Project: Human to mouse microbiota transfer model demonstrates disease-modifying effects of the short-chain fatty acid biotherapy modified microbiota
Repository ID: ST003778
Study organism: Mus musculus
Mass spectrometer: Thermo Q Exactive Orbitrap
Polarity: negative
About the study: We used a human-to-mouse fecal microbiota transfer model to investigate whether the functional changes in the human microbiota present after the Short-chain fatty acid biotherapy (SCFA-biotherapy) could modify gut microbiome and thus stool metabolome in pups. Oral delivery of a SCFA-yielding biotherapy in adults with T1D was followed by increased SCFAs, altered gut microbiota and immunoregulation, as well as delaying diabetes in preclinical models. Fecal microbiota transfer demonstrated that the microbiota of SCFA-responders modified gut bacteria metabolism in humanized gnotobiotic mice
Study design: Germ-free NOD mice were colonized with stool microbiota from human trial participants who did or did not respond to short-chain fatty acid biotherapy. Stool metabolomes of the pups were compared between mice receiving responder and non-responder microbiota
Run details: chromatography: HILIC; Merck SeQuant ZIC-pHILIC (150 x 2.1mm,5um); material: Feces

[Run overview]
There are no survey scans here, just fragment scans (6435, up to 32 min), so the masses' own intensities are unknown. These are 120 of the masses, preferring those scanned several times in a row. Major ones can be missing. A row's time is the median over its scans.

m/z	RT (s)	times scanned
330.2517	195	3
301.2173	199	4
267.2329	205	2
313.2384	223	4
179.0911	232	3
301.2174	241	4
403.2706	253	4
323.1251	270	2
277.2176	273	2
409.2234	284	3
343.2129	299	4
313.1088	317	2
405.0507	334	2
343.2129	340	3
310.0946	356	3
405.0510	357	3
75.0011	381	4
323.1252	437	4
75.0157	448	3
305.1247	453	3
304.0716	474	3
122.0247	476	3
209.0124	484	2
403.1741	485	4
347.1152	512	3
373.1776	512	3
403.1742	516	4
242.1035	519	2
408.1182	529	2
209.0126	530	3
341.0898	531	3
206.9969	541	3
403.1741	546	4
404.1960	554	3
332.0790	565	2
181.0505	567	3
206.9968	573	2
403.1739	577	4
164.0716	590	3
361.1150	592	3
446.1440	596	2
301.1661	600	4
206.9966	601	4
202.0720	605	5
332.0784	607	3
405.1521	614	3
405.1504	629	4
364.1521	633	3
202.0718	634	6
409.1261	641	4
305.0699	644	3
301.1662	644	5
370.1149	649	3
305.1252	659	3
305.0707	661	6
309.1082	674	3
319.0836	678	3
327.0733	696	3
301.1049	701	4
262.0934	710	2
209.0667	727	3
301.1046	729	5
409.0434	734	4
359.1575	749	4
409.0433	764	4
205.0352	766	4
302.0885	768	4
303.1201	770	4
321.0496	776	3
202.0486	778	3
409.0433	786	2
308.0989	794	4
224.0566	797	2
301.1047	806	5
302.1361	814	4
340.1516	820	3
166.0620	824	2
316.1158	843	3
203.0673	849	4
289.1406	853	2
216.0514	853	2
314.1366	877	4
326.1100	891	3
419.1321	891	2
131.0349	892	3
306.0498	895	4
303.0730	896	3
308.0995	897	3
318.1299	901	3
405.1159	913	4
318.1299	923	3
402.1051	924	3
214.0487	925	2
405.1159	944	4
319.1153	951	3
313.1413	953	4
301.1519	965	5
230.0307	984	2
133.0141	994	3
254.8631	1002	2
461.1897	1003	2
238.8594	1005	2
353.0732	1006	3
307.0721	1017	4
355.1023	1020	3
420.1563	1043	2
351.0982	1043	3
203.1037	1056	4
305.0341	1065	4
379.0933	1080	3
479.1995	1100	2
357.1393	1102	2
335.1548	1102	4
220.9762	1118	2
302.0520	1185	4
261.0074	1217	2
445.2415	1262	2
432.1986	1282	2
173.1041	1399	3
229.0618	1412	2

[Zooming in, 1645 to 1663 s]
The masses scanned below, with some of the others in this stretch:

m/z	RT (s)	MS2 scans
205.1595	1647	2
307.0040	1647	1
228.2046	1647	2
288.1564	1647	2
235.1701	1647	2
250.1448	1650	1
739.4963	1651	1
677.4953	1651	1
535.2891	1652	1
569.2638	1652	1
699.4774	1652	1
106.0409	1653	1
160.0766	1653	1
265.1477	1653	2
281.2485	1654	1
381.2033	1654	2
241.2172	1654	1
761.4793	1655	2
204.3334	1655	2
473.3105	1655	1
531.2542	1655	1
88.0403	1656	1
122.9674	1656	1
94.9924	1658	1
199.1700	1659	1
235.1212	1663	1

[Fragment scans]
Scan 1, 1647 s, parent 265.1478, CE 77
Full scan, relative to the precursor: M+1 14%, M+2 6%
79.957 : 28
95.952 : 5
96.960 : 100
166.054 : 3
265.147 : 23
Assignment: Dodecyl sulfate, CCCCCCCCCCCCOS(=O)(=O)O or a close isomer (C12H26O4S, [M-H]-). Likely class: Organic sulfuric acids and derivatives.
Fragment ions:
  m/z 265.147 precursor
  m/z 96.960 HO4S-

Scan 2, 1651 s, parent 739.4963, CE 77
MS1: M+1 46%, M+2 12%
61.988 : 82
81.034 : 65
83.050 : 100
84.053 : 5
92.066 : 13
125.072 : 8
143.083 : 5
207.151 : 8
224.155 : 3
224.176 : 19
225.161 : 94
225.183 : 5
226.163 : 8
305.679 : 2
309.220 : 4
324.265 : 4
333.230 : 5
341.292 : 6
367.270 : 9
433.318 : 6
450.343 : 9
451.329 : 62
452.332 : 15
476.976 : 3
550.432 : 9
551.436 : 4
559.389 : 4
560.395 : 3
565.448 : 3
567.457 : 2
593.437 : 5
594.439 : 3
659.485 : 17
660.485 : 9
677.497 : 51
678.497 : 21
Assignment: Fragments with one fitting formula: 125.072 C6H9N2O-, 83.050 C5H7O-, 81.034 C5H5O-.

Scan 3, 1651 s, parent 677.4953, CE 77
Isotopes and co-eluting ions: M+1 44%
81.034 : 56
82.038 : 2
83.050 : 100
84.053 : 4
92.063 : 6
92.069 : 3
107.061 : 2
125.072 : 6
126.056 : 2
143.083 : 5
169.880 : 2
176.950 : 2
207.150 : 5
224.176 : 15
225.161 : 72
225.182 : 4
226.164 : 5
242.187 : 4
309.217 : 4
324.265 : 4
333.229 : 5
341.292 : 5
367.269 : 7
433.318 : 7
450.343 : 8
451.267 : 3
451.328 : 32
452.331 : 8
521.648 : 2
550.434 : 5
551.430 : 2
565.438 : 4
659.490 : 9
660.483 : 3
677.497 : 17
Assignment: Ion formula probably C36H65N6O6-.
Fragment ions:
  m/z 677.497 precursor
  m/z 451.328 C24H43N4O4-
  m/z 450.343 C24H44N5O3-
  m/z 433.318 C24H41N4O3-
  m/z 341.292 C18H37N4O2-
  m/z 225.161 C12H21N2O2-
  m/z 224.176 C12H22N3O-
  m/z 207.150 C12H19N2O-
  m/z 143.083 C6H11N2O2-
  m/z 125.072 C6H9N2O-
  m/z 83.050 C5H7O-
  m/z 81.034 C5H5O-

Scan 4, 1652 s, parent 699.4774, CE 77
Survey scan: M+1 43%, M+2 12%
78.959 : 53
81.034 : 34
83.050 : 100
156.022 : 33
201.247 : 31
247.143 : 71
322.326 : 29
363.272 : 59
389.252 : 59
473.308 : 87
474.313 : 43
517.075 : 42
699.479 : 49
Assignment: Tentatively O=C1CCCCC(=O)NCCCCCCNC(=O)CCCCC(=O)NCCCCCCNC(=O)CCCCC(=O)NCCCCCCN1 (C36H66N6O6, [M+Na-2H]-). Another ion of the same compound would help confirm this.
Fragment ions:
  m/z 699.479 precursor
  m/z 363.272 C15H35N6O4-
  m/z 247.143 C12H20N2NaO2-
  m/z 83.050 C5H7O-
  m/z 81.034 C5H5O-

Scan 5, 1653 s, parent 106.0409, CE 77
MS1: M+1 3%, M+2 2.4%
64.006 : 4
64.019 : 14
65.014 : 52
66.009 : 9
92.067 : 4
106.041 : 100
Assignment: Ion C5H4N3-, likely [M-H]- of C5H5N3; structure open.
Fragment ions:
  m/z 106.041 precursor
  m/z 65.014 C3HN2-
  m/z 64.019 C4H2N-

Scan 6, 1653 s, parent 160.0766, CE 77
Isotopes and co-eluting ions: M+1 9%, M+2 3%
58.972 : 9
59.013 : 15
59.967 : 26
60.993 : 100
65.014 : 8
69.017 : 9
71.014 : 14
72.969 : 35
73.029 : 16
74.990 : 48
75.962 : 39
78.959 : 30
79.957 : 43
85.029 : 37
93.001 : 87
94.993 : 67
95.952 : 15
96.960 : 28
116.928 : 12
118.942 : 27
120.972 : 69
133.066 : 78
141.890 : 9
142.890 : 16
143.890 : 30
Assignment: Mass differences fit HCN to 133.066.

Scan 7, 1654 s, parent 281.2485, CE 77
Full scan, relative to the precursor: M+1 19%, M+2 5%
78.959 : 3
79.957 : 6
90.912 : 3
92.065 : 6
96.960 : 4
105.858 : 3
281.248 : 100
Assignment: The ion is C18H33O2-.

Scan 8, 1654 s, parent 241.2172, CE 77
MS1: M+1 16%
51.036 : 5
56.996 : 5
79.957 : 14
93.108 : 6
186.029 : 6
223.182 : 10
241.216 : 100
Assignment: Ion formula probably C15H29O2-.

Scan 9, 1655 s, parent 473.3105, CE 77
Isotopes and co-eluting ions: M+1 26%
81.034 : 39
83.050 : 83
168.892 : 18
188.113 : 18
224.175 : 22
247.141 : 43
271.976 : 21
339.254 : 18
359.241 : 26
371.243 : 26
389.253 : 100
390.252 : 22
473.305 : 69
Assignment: Fragments with one fitting formula: 83.050 C5H7O-, 81.034 C5H5O-.

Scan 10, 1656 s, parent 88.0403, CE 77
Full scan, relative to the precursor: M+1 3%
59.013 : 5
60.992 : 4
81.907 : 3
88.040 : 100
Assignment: Ion C3H6NO2-, likely [M-H]- of C3H7NO2; structure open.

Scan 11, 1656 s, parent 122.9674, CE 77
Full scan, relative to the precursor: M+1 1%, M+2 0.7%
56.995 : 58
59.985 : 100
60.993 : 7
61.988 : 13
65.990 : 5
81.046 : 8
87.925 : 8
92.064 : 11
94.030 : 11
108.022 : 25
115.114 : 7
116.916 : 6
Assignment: No confident match or formula.

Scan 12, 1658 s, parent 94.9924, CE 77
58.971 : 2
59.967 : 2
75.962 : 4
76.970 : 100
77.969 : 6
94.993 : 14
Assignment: Likely inorganic or metal-containing ion. The spectrum may be mixed.

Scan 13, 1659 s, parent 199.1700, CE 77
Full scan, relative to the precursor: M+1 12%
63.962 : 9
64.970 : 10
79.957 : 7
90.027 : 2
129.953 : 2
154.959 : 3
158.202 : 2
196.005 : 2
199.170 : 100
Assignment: Ion formula probably C12H23O2-.

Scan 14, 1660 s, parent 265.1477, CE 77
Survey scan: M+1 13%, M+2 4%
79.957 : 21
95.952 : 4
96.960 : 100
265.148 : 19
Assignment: Dodecyl sulfate, CCCCCCCCCCCCOS(=O)(=O)O or a close isomer (C12H26O4S, [M-H]-).
Fragment ions:
  m/z 265.148 precursor
  m/z 96.960 HO4S-

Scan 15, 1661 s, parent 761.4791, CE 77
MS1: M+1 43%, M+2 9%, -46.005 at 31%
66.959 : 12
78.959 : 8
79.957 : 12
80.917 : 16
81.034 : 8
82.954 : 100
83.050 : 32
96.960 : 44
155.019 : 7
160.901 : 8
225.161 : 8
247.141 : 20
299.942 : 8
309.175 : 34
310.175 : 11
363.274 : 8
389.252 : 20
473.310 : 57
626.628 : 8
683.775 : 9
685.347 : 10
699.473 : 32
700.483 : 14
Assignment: Fragments with one fitting formula: 83.050 C5H7O-, 81.034 C5H5O-.

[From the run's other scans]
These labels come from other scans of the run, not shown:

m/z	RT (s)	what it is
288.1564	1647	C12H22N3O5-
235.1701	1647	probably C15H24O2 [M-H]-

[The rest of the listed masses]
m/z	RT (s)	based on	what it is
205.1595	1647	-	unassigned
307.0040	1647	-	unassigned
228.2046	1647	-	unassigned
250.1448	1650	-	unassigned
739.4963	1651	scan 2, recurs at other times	unassigned (perhaps background, or a peak's tail)
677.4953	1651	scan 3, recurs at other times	tentatively C36H65N6O6- (perhaps background, or a peak's tail)
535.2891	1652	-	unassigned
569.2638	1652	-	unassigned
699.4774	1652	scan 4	tentatively O=C1CCCCC(=O)NCCCCCCNC(=O)CCCCC(=O)NCCCCCCNC(=O)CCCCC(=O)NCCCCCCN1, C36H66N6O6 [M+Na-2H]-, usually a lab contaminant
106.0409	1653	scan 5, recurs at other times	probably C5H5N3 [M-H]- (perhaps background, or a peak's tail)
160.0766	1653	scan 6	unassigned
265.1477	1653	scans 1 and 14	Dodecyl sulfate or an isomer, C12H26O4S [M-H]-, usually a lab contaminant
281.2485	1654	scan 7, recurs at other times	probably C18H33O2- (perhaps background, or a peak's tail)
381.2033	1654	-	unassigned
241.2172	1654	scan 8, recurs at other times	tentatively C15H29O2- (perhaps background, or a peak's tail)
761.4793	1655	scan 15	unassigned
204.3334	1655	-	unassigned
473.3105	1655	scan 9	unassigned
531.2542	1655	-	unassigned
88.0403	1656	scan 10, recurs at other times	probably C3H7NO2 [M-H]- (perhaps background, or a peak's tail)
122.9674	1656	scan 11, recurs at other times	unassigned (perhaps background, or a peak's tail)
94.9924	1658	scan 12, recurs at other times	probably an inorganic or metal-containing ion (perhaps background, or a peak's tail)
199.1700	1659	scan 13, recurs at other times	tentatively C12H23O2- (perhaps background, or a peak's tail)
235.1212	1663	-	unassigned